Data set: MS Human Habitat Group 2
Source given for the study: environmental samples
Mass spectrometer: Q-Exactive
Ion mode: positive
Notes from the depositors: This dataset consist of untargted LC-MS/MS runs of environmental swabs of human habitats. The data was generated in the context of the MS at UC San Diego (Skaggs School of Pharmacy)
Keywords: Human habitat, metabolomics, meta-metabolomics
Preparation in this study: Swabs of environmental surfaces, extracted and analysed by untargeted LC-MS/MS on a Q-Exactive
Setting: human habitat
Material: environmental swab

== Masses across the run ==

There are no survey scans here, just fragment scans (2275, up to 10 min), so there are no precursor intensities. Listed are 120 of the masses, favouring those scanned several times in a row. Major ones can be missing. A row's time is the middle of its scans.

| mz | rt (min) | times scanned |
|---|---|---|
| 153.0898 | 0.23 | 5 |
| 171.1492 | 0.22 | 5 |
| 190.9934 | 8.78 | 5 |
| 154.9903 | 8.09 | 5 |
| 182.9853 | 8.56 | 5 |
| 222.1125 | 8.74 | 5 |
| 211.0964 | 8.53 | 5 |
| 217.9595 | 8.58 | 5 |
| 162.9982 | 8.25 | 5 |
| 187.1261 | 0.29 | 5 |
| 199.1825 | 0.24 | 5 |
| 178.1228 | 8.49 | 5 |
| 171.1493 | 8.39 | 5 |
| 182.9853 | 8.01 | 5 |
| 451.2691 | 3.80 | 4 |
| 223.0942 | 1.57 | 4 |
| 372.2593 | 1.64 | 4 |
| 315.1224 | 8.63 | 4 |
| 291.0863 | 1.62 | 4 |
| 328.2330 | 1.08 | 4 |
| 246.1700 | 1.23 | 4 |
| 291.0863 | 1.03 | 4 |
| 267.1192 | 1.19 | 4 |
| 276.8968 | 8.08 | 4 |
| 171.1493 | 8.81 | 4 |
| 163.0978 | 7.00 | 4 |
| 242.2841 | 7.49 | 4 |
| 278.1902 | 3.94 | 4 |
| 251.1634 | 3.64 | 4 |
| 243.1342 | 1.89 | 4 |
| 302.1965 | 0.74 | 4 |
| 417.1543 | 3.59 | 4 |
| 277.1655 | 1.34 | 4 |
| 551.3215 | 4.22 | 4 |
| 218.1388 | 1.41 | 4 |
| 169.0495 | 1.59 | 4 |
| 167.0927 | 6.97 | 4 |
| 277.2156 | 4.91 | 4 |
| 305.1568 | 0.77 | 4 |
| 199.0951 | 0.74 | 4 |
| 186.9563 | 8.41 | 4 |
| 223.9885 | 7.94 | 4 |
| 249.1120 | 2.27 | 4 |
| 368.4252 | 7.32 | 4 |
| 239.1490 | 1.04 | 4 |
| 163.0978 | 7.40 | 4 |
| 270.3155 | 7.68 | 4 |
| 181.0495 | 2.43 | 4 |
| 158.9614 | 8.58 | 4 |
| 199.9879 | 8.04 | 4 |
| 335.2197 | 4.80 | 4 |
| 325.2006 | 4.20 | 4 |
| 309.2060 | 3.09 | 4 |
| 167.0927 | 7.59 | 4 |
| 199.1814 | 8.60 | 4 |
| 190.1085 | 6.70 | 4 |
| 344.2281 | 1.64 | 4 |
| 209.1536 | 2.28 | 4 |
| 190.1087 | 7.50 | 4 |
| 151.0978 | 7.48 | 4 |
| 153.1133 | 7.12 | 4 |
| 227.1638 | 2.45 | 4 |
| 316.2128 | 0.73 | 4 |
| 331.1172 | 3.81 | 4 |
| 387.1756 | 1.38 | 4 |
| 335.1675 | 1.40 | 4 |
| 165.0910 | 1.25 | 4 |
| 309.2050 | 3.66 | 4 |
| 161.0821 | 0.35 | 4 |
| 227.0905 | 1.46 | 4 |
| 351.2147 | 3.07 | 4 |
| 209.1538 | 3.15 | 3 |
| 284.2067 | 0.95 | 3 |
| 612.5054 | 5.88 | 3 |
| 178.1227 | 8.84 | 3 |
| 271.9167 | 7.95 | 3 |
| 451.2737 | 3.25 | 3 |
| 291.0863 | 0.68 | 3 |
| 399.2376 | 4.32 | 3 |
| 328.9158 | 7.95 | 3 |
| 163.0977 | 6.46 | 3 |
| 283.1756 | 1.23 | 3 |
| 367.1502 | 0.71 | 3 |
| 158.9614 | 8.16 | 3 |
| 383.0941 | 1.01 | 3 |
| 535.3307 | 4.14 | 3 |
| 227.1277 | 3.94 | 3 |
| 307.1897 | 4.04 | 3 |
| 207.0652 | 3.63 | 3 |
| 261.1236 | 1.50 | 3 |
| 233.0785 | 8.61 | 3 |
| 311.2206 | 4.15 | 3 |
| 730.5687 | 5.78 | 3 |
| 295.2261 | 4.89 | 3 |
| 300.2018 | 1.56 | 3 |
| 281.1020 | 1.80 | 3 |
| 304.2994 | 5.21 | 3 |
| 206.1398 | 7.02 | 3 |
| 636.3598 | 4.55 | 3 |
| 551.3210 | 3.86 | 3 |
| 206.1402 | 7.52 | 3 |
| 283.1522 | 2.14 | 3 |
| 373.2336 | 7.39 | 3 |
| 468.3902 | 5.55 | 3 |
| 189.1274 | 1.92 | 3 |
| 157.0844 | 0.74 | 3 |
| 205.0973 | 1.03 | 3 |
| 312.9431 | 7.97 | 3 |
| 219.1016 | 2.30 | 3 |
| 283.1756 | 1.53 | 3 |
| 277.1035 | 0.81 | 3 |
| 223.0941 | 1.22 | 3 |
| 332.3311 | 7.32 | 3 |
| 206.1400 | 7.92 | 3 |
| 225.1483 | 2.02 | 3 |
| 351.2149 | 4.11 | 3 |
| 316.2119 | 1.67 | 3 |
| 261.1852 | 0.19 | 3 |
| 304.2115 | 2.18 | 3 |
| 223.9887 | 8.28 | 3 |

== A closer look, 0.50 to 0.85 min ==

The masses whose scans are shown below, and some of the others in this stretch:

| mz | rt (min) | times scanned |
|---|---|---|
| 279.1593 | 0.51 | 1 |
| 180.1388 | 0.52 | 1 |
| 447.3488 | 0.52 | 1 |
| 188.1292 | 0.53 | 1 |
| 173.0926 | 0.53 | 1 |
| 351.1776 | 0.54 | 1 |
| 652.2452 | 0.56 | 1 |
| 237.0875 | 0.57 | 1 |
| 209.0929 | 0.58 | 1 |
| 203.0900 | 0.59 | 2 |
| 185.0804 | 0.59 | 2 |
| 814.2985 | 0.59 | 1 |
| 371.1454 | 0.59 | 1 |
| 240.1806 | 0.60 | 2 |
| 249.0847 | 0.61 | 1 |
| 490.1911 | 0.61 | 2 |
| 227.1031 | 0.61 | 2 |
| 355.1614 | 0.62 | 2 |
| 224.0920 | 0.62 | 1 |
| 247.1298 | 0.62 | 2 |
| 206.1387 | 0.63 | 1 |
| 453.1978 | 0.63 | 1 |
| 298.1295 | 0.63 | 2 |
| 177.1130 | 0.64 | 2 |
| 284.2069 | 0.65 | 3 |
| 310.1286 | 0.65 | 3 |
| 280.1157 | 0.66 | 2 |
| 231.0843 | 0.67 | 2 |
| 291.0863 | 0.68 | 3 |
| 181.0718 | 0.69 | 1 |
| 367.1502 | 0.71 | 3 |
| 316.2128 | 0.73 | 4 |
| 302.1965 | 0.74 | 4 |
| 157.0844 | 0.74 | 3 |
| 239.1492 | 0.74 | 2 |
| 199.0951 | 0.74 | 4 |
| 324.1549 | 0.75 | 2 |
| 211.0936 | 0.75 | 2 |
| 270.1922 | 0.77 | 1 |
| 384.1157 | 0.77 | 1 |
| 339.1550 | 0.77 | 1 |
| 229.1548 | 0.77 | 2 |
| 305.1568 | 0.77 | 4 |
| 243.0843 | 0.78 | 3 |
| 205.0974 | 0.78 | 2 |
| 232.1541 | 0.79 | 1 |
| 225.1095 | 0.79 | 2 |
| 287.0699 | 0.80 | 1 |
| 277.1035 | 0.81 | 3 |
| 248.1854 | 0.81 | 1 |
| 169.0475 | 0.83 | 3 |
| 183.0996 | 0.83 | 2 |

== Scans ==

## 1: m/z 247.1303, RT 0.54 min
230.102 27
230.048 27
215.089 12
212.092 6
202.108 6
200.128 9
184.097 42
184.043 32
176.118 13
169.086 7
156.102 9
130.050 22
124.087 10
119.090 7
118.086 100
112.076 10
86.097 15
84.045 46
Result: Tentative composition C10H19N2O5+. A better scan would help confirm this.
Peak formulas, by exact mass:
- m/z 230.102 C10H16NO5+
- m/z 212.092 C10H14NO4+
- m/z 202.108 C9H16NO4+
- m/z 184.097 C9H14NO3+
- m/z 169.086 C9H13O3+
- m/z 156.102 C8H14NO2+
- m/z 130.050 C5H8NO3+
- m/z 118.086 C5H12NO2+
- m/z 112.076 C6H10NO+
- m/z 86.097 C5H12N+
- m/z 84.045 C4H6NO+
Ranked candidates for C10H18N2O5 [M+H]+:
- 44% gamma-glutamylvaline, CC(C)C(NC(=O)CCC(N)C(=O)O)C(=O)O
- 5% 2-amino-5-[[(1S)-1-carboxybutyl]amino]-5-oxopentanoic acid, CCCC(NC(=O)CCC(N)C(=O)O)C(=O)O
- 51% other

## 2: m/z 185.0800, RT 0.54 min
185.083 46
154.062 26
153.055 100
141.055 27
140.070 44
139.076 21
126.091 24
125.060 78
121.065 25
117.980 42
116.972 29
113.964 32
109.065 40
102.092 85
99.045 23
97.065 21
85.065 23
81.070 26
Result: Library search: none. Formula: undetermined. Mass differences fit CH4O to 153.055, CH2O2 to 139.076, C2H4O2 to 125.060, CH2O2 + H2O to 121.065. By mass alone: 141.055 C7H9O3+, 125.060 C7H9O2+, 121.065 C8H9O+, 109.065 C7H9O+, 99.045 C5H7O2+, 97.065 C6H9O+, 85.065 C5H9O+, 81.070 C6H9+.

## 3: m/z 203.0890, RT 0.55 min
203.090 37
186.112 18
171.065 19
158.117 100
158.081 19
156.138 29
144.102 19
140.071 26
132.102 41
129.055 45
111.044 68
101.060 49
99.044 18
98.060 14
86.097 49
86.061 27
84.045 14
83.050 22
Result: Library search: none. Formula: undetermined. By mass alone: 129.055 C6H9O3+, 98.060 C5H8NO+, 86.061 C4H8NO+, 84.045 C4H6NO+.

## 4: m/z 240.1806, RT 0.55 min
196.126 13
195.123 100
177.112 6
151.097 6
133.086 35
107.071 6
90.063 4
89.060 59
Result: [M+NH4]+ of C10H22O5, probably 3,6,9,12-Tetraoxatetradecan-1-ol, CCOCCOCCOCCOCCO. Likely class: Organooxygen compounds.
Peak formulas, by exact mass:
- m/z 195.123 C8H19O5+
- m/z 177.112 C8H17O4+
- m/z 151.097 C6H15O4+ (*OCCOCCOCCO)
- m/z 107.071 C4H11O3+ (*OCCOCCO)
- m/z 89.060 C4H9O2+
Ranked candidates for C10H22O5 [M+NH4]+:
- 72% 3,6,9,12-Tetraoxatetradecan-1-ol, CCOCCOCCOCCOCCO
- 28% other

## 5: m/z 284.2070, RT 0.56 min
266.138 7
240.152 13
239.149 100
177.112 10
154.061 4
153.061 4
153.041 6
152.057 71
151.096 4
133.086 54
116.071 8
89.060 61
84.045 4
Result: Tentative composition C12H30NO6+.
Peak formulas, by exact mass:
- m/z 239.149 C10H23O6+
- m/z 151.096 C6H15O4+
- m/z 133.086 C6H13O3+
- m/z 89.060 C4H9O2+
Ranked candidates for C12H26O6 [M+NH4]+:
- 26% 3,6,9,12,15-Pentaoxaheptadecan-1-ol, CCOCCOCCOCCOCCOCCO
- 74% other

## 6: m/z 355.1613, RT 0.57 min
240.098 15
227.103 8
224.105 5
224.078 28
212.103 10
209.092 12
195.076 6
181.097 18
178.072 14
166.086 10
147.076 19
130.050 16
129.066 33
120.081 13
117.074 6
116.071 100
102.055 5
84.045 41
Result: Likely formula C15H22N4O6 ([M+H]+, ion C15H23N4O6+).
Peak formulas, by exact mass:
- m/z 240.098 C10H14N3O4+
- m/z 227.103 C10H15N2O4+
- m/z 212.103 C9H14N3O3+
- m/z 209.092 C10H13N2O3+
- m/z 195.076 C9H11N2O3+
- m/z 181.097 C9H13N2O2+
- m/z 166.086 C9H12NO2+
- m/z 147.076 C5H11N2O3+
- m/z 130.050 C5H8NO3+
- m/z 129.066 C5H9N2O2+
- m/z 120.081 C8H10N+
- m/z 116.071 C5H10NO2+
- m/z 102.055 C4H8NO2+
- m/z 84.045 C4H6NO+
Ranked candidates for C15H22N4O6 [M+H]+:
- 21% NC(=O)CCC(NC(=O)C1CCC(=O)N1)C(=O)N1CCCC1C(=O)O (in silico)
- 79% other

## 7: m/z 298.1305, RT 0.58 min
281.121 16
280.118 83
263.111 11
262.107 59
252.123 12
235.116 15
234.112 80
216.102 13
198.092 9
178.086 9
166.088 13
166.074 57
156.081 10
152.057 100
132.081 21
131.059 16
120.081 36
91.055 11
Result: Likely formula C14H19NO6 ([M+H]+, ion C14H20NO6+). Likely class: Carboxylic acids and derivatives.
Peak formulas, by exact mass:
- m/z 280.118 C14H18NO5+
- m/z 262.107 C14H16NO4+
- m/z 252.123 C13H18NO4+
- m/z 234.112 C13H16NO3+
- m/z 216.102 C13H14NO2+
- m/z 198.092 C13H12NO+
- m/z 178.086 C10H12NO2+
- m/z 156.081 C11H10N+
- m/z 132.081 C9H10N+
- m/z 120.081 C8H10N+
- m/z 91.055 C7H7+
Ranked candidates for C14H19NO6 [M+H]+:
- 24% O=C(O)C(Cc1ccccc1)NCC1(O)OCC(O)C1O
- 19% O=C(O)C(Cc1ccccc1)NCC(=O)C(O)C(O)CO
- 57% other

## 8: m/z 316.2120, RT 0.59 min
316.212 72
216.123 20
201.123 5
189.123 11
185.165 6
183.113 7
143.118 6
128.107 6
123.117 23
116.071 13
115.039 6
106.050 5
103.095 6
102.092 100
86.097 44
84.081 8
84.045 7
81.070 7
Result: Tentative composition C16H30NO5+.
Peak formulas, by exact mass:
- m/z 316.212 precursor
- m/z 216.123 C10H18NO4+
- m/z 128.107 C7H14NO+
- m/z 123.117 C9H15+
- m/z 116.071 C5H10NO2+
- m/z 115.039 C5H7O3+
- m/z 106.050 C3H8NO3+
- m/z 102.092 C5H12NO+
- m/z 86.097 C5H12N+
- m/z 84.081 C5H10N+
- m/z 84.045 C4H6NO+
- m/z 81.070 C6H9+

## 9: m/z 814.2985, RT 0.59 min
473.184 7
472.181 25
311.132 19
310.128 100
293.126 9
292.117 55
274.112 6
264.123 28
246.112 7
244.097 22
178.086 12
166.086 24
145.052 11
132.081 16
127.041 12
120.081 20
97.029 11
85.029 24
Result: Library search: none. Formula: undetermined. By mass alone: 132.081 C9H10N+, 120.081 C8H10N+, 97.029 C5H5O2+, 85.029 C4H5O2+.

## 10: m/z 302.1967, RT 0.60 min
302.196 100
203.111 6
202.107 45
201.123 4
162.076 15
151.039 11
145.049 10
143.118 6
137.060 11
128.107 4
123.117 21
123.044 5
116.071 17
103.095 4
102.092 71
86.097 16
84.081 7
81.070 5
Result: Likely formula C15H27NO5 ([M+H]+, ion C15H28NO5+).
Peak formulas, by exact mass:
- m/z 302.196 precursor
- m/z 202.107 C9H16NO4+
- m/z 162.076 C6H12NO4+
- m/z 151.039 C8H7O3+
- m/z 145.049 C6H9O4+
- m/z 137.060 C8H9O2+
- m/z 128.107 C7H14NO+
- m/z 123.117 C9H15+
- m/z 123.044 C7H7O2+
- m/z 116.071 C5H10NO2+
- m/z 102.092 C5H12NO+
- m/z 86.097 C5H12N+
- m/z 84.081 C5H10N+
- m/z 81.070 C6H9+
Ranked candidates for C15H27NO5 [M+H]+:
- 23% CC1(C)CC(O)CC(C)(C)N1CCOC(=O)CCC(=O)O
- 17% CC1(C)CC(OC(=O)CCC(=O)O)CC(C)(C)N1CCO
- 60% other

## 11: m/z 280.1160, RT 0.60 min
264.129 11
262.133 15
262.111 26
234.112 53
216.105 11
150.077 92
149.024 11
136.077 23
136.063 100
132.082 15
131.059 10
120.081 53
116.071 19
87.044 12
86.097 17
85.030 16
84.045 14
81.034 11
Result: Tentative composition C14H18NO5+.

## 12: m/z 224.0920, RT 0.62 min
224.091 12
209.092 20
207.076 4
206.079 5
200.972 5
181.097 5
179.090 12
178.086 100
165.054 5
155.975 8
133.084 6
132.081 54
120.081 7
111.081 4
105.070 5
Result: Likely formula C11H13NO4 ([M+H]+, ion C11H14NO4+). Likely class: Carboxylic acids and derivatives.
Peak formulas, by exact mass:
- m/z 224.091 precursor
- m/z 178.086 C10H12NO2+
- m/z 165.054 C9H9O3+
- m/z 132.081 C9H10N+
- m/z 120.081 C8H10N+
- m/z 111.081 C7H11O+
- m/z 105.070 C8H9+
Ranked candidates for C11H13NO4 [M+H]+:
- 11% 2-(carboxymethylamino)-3-phenylpropanoic acid, O=C(O)CNC(Cc1ccccc1)C(=O)O
- 89% other

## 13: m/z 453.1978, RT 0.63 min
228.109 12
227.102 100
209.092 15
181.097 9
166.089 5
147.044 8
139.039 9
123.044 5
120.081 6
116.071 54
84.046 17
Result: Ion formula C20H29N4O8+; adduct and structure open.
Peak formulas, by exact mass:
- m/z 228.109 C7H18NO7+
- m/z 227.102 C10H15N2O4+
- m/z 209.092 C10H13N2O3+
- m/z 181.097 C9H13N2O2+
- m/z 147.044 C9H7O2+
- m/z 139.039 C7H7O3+
- m/z 123.044 C7H7O2+
- m/z 120.081 C8H10N+
- m/z 116.071 C5H10NO2+

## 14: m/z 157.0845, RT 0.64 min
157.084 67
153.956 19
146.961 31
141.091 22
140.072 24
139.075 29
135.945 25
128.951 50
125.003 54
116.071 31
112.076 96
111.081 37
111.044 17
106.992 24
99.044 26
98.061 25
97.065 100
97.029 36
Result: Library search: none. Formula: undetermined. By mass alone: 116.071 C5H10NO2+, 112.076 C6H10NO+, 111.081 C7H11O+, 111.044 C6H7O2+, 99.044 C5H7O2+, 97.065 C6H9O+, 97.029 C5H5O2+.

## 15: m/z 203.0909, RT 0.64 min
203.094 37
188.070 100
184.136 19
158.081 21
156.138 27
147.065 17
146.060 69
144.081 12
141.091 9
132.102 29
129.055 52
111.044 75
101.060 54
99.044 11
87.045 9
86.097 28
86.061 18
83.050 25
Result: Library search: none. Formula: undetermined. By mass alone: 141.091 C8H13O2+, 129.055 C6H9O3+, 111.044 C6H7O2+, 101.060 C5H9O2+, 99.044 C5H7O2+, 87.045 C4H7O2+, 86.061 C4H8NO+, 83.050 C5H7O+.

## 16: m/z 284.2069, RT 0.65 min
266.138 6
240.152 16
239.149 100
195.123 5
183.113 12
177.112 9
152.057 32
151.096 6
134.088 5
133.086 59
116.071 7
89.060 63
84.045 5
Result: Tentative composition C12H30NO6+.
Peak formulas, by exact mass:
- m/z 239.149 C10H23O6+
- m/z 195.123 C8H19O5+
- m/z 151.096 C6H15O4+
- m/z 133.086 C6H13O3+
- m/z 89.060 C4H9O2+
Ranked candidates for C12H26O6 [M+NH4]+:
- 26% 3,6,9,12,15-Pentaoxaheptadecan-1-ol, CCOCCOCCOCCOCCOCCO
- 74% other

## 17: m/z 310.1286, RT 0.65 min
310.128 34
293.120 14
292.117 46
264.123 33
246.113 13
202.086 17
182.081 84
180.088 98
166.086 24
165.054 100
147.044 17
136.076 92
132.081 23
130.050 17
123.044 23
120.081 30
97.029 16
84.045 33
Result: Likely formula C15H19NO6 ([M+H]+, ion C15H20NO6+).
Peak formulas, by exact mass:
- m/z 310.128 precursor
- m/z 292.117 C15H18NO5+
- m/z 264.123 C14H18NO4+
- m/z 246.113 C14H16NO3+
- m/z 202.086 C12H12NO2+
- m/z 182.081 C9H12NO3+
- m/z 166.086 C9H12NO2+
- m/z 165.054 C9H9O3+
- m/z 147.044 C9H7O2+
- m/z 136.076 C8H10NO+
- m/z 132.081 C9H10N+
- m/z 130.050 C5H8NO3+
- m/z 123.044 C7H7O2+
- m/z 120.081 C8H10N+
- m/z 97.029 C5H5O2+
- m/z 84.045 C4H6NO+
Ranked candidates for C15H19NO6 [M+H]+:
- 6% O=C(O)CCCCC(=O)NC(Cc1ccc(O)cc1)C(=O)O (in silico)
- 4% CC(CC(=O)O)CC(=O)NC(Cc1ccc(O)cc1)C(=O)O (in silico)
- 90% other

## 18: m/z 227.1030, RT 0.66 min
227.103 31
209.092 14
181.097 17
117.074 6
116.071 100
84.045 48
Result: Putatively PyroGlu-Pro (C10H14N2O4, [M+H]+): O=C1CCC(C(=O)N2CCCC2C(=O)O)N1. (Organic acids and derivatives / Carboxylic acids and derivatives).
Peak formulas, by exact mass:
- m/z 227.103 precursor
- m/z 209.092 C10H13N2O3+
- m/z 181.097 C9H13N2O2+
- m/z 116.071 C5H10NO2+
- m/z 84.045 C4H6NO+ (*C1CCC(=O)N1)

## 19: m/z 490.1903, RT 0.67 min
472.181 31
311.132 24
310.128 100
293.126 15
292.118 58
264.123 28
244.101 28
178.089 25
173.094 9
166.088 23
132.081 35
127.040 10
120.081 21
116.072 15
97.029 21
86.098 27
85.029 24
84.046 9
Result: Likely formula C21H31NO12 ([M+H]+, ion C21H32NO12+).
Peak formulas, by exact mass:
- m/z 472.181 C21H30NO11+
- m/z 310.128 C15H20NO6+
- m/z 293.126 C15H19NO5+•
- m/z 292.118 C15H18NO5+
- m/z 264.123 C14H18NO4+
- m/z 132.081 C9H10N+
- m/z 120.081 C8H10N+
- m/z 97.029 C5H5O2+
- m/z 85.029 C4H5O2+
Ranked candidates for C21H31NO12 [M+H]+:
- 19% O=C(O)C(Cc1ccccc1)NCC1(O)OCC(O)C(OC2OC(CO)C(O)C(O)C2O)C1O
- 5% O=C(O)C(Cc1ccccc1)NCC1(O)OC(CO)C(OC2OC(CO)C(O)C(O)C2O)C1O (in silico)
- 76% other

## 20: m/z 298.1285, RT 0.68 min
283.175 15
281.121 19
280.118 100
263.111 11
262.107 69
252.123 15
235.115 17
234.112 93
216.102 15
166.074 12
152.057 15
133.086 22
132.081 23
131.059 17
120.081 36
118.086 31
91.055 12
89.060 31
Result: Likely formula C14H19NO6 ([M+H]+, ion C14H20NO6+). Likely class: Carboxylic acids and derivatives.
Peak formulas, by exact mass:
- m/z 280.118 C14H18NO5+
- m/z 262.107 C14H16NO4+
- m/z 252.123 C13H18NO4+
- m/z 234.112 C13H16NO3+
- m/z 216.102 C13H14NO2+
- m/z 133.086 C6H13O3+
- m/z 132.081 C9H10N+
- m/z 120.081 C8H10N+
- m/z 118.086 C5H12NO2+
- m/z 91.055 C7H7+
- m/z 89.060 C4H9O2+
Ranked candidates for C14H19NO6 [M+H]+:
- 24% O=C(O)C(Cc1ccccc1)NCC1(O)OCC(O)C1O
- 19% O=C(O)C(Cc1ccccc1)NCC(=O)C(O)C(O)CO
- 57% other

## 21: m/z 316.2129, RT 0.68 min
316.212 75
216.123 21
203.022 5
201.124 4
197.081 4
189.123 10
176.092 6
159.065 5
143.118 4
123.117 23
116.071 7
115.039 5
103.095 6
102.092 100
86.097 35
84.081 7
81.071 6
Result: Tentative composition C16H30NO5+.
Peak formulas, by exact mass:
- m/z 316.212 precursor
- m/z 216.123 C10H18NO4+
- m/z 176.092 C7H14NO4+
- m/z 159.065 C7H11O4+
- m/z 123.117 C9H15+
- m/z 116.071 C5H10NO2+
- m/z 115.039 C5H7O3+
- m/z 102.092 C5H12NO+
- m/z 86.097 C5H12N+
- m/z 84.081 C5H10N+
- m/z 81.071 C6H9+

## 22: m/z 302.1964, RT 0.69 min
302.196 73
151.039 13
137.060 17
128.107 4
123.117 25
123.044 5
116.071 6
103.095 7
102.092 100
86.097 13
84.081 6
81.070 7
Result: Tentatively CC1(C)CC(OC(=O)CCC(=O)O)CC(C)(C)N1CCO (C15H27NO5, [M+H]+).
Peak formulas, by exact mass:
- m/z 302.196 precursor
- m/z 151.039 C8H7O3+
- m/z 137.060 C8H9O2+
- m/z 128.107 C7H14NO+
- m/z 123.117 C9H15+
- m/z 123.044 C7H7O2+
- m/z 116.071 C5H10NO2+
- m/z 102.092 C5H12NO+
- m/z 86.097 C5H12N+
- m/z 84.081 C5H10N+
- m/z 81.070 C6H9+
Ranked candidates for C15H27NO5 [M+H]+:
- 70% CC1(C)CC(OC(=O)CCC(=O)O)CC(C)(C)N1CCO
- 30% other

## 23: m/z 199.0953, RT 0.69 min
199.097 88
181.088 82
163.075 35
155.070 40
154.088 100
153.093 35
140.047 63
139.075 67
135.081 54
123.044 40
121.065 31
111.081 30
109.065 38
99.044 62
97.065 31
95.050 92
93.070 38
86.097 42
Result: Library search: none. Formula: undetermined. Mass differences fit 2 H2O to 163.075, C2H4O2 to 139.075, CH2O2 + H2O to 135.081. By mass alone: 155.070 C8H11O3+, 135.081 C9H11O+, 123.044 C7H7O2+, 121.065 C8H9O+, 111.081 C7H11O+, 109.065 C7H9O+, 99.044 C5H7O2+, 97.065 C6H9O+, 95.050 C6H7O+, 93.070 C7H9+.

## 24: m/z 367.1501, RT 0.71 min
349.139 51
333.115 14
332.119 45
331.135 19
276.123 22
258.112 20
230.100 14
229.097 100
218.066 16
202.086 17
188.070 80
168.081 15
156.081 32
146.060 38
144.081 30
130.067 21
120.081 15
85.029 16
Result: Likely 1-beta-D-Glucopyranosyl-L-tryptophan, NC(Cc1cn(C2OC(CO)C(O)C(O)C2O)c2ccccc12)C(=O)O or a close isomer (C17H22N2O7, [M+H]+).
Peak formulas, by exact mass:
- m/z 349.139 C17H21N2O6+
- m/z 276.123 C15H18NO4+
- m/z 258.112 C15H16NO3+
- m/z 229.097 C13H13N2O2+
- m/z 218.066 C8H12NO6+
- m/z 202.086 C12H12NO2+
- m/z 188.070 C11H10NO2+
- m/z 168.081 C12H10N+
- m/z 156.081 C11H10N+
- m/z 146.060 C9H8NO+
- m/z 144.081 C10H10N+
- m/z 120.081 C8H10N+
- m/z 85.029 C4H5O2+

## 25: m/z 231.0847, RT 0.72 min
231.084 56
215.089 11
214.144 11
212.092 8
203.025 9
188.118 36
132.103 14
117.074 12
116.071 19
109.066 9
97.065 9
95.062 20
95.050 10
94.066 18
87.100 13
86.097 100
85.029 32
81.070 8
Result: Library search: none. Formula: undetermined. By mass alone: 95.050 C6H7O+, 94.066 C6H8N+, 81.070 C6H9+.

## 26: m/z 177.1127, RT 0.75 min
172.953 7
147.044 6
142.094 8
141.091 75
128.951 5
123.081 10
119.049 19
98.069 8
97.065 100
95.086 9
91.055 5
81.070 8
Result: Likely formula C8H16O4 ([M+H]+, ion C8H17O4+).
Peak formulas, by exact mass:
- m/z 141.091 C8H13O2+
- m/z 97.065 C6H9O+
- m/z 95.086 C7H11+
- m/z 91.055 C7H7+
- m/z 81.070 C6H9+
Ranked candidates for C8H16O4 [M+H]+:
- 18% CC(O)C1(O)CCC(O)OC1C (in silico)
- 4% 2,3-Dihydropyrenophorolic acid, CC(O)CCC(O)CCC(=O)O
- 78% other

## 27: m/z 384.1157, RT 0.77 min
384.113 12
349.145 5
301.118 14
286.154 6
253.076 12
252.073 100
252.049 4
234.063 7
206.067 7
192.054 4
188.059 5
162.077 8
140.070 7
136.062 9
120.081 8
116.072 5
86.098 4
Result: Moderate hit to S-N6-succinyladenosine, O=C(O)CC(Nc1ncnc2c1ncn2C1OC(CO)C(O)C1O)C(=O)O; C14H17N5O8 as [M+H]+. The formula is firmer than the structure. Class: Nucleosides, nucleotides, and analogues / Purine nucleosides.
Peak formulas, by exact mass:
- m/z 384.113 precursor
- m/z 252.073 C9H10N5O4+
- m/z 234.063 C9H8N5O3+
- m/z 206.067 C8H8N5O2+
- m/z 162.077 C7H8N5+
- m/z 136.062 C5H6N5+

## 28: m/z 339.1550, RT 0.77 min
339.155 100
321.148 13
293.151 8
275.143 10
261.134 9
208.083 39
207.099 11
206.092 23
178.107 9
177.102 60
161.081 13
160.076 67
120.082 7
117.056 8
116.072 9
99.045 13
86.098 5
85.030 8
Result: Likely formula C16H22N2O6 ([M+H]+, ion C16H23N2O6+).
Peak formulas, by exact mass:
- m/z 339.155 precursor
- m/z 293.151 C15H21N2O4+
- m/z 261.134 C12H21O6+
- m/z 208.083 C10H12N2O3+•
- m/z 177.102 C10H13N2O+
- m/z 160.076 C10H10NO+
- m/z 120.082 C8H10N+

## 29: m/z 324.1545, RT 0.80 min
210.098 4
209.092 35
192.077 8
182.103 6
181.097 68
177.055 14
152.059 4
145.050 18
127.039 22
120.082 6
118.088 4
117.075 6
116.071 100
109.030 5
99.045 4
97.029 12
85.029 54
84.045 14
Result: Likely formula C15H21N3O5 ([M+H]+, ion C15H22N3O5+).
Peak formulas, by exact mass:
- m/z 209.092 C10H13N2O3+
- m/z 192.077 C9H10N3O2+
- m/z 181.097 C9H13N2O2+
- m/z 177.055 C10H9O3+
- m/z 145.050 C6H9O4+
- m/z 127.039 C6H7O3+
- m/z 116.071 C5H10NO2+
- m/z 97.029 C5H5O2+
- m/z 85.029 C4H5O2+
- m/z 84.045 C4H6NO+
Ranked candidates for C15H21N3O5 [M+H]+:
- 15% O=C1CCC(C(=O)N2CCCC2C(=O)N2CCCC2C(=O)O)N1 (in silico)
- 85% other

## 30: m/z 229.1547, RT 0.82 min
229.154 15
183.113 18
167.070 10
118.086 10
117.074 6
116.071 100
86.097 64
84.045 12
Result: Likely formula C11H20N2O3 ([M+H]+, ion C11H21N2O3+). Likely class: Carboxylic acids and derivatives.
Peak formulas, by exact mass:
- m/z 229.154 precursor
- m/z 183.113 C9H15N2O2+
- m/z 118.086 C5H12NO2+
- m/z 116.071 C5H10NO2+
- m/z 86.097 C5H12N+
- m/z 84.045 C4H6NO+
Ranked candidates for C11H20N2O3 [M+H]+:
- 7% Leucylproline, CC(C)CC(N)C(=O)N1CCCC1C(=O)O
- 4% H-Ile-Pro-OH, CCC(C)C(N)C(=O)N1CCCC1C(=O)O
- 89% other

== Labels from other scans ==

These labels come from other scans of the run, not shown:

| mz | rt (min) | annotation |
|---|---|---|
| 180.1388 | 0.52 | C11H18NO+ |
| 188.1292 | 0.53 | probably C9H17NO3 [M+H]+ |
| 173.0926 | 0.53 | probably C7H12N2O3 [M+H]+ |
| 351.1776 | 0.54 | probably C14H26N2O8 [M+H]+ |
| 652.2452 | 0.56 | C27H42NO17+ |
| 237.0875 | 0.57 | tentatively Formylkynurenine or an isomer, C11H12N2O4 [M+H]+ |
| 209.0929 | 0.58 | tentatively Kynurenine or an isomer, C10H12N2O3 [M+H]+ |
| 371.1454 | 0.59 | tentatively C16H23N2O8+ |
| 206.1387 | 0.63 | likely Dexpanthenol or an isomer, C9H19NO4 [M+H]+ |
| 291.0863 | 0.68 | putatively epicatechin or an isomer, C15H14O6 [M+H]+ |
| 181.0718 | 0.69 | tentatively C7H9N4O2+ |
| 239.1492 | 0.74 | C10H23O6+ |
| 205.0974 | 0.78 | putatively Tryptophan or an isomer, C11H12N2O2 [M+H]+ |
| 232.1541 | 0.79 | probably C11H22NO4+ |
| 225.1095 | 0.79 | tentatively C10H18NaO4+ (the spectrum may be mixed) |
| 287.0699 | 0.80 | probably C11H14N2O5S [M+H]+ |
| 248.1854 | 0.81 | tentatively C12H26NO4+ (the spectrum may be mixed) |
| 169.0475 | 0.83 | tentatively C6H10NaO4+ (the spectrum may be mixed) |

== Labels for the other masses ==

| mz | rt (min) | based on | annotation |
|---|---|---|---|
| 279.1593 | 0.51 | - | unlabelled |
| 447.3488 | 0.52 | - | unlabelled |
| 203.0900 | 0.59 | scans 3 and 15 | unlabelled |
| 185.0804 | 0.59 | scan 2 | unlabelled |
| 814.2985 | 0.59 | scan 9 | unlabelled |
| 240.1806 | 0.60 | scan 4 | likely 3,6,9,12-Tetraoxatetradecan-1-ol, C10H22O5 [M+NH4]+, usually a lab contaminant |
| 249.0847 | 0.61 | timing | probably [M+Na]+ of the molecule that gives 227.1031 (putatively PyroGlu-Pro) |
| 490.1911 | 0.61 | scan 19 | probably C21H31NO12 [M+H]+ |
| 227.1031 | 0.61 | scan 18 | putatively PyroGlu-Pro, C10H14N2O4 [M+H]+ |
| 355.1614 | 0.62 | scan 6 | probably C15H22N4O6 [M+H]+ |
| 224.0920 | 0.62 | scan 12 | probably C11H13NO4 [M+H]+ |
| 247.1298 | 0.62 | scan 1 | tentatively C10H19N2O5+ |
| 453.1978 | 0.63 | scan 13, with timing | probably [2M+H]+ of the molecule that gives 227.1031 (putatively PyroGlu-Pro) |
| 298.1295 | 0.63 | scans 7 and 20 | probably C14H19NO6 [M+H]+ |
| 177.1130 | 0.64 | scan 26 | probably C8H16O4 [M+H]+ |
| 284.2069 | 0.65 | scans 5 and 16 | tentatively C12H30NO6+ |
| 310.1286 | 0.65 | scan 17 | probably C15H19NO6 [M+H]+ |
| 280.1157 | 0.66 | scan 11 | tentatively C14H18NO5+ |
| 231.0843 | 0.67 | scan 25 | unlabelled |
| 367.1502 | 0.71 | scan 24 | likely 1-beta-D-Glucopyranosyl-L-tryptophan or an isomer, C17H22N2O7 [M+H]+ |
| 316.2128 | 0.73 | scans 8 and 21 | tentatively C16H30NO5+ |
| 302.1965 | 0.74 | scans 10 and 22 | tentatively CC1(C)CC(OC(=O)CCC(=O)O)CC(C)(C)N1CCO, C15H27NO5 [M+H]+, usually a lab contaminant |
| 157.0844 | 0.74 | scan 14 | unlabelled |
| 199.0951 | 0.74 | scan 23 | unlabelled |
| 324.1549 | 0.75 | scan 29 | probably C15H21N3O5 [M+H]+ |
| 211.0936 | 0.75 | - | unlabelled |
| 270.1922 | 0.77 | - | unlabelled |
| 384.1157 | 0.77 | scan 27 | tentatively S-N6-succinyladenosine or an isomer, C14H17N5O8 [M+H]+ |
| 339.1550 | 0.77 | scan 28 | probably C16H22N2O6 [M+H]+ |
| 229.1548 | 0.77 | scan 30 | probably C11H20N2O3 [M+H]+ |
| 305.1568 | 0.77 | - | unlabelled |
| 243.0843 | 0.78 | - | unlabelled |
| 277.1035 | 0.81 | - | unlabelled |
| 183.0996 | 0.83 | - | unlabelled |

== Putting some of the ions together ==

- At 0.61 min, 3 masses probably come from one molecule, putatively PyroGlu-Pro (C10H14N2O4): 227.1031 [M+H]+, 249.0847 [M+Na]+ and 453.1978 [2M+H]+.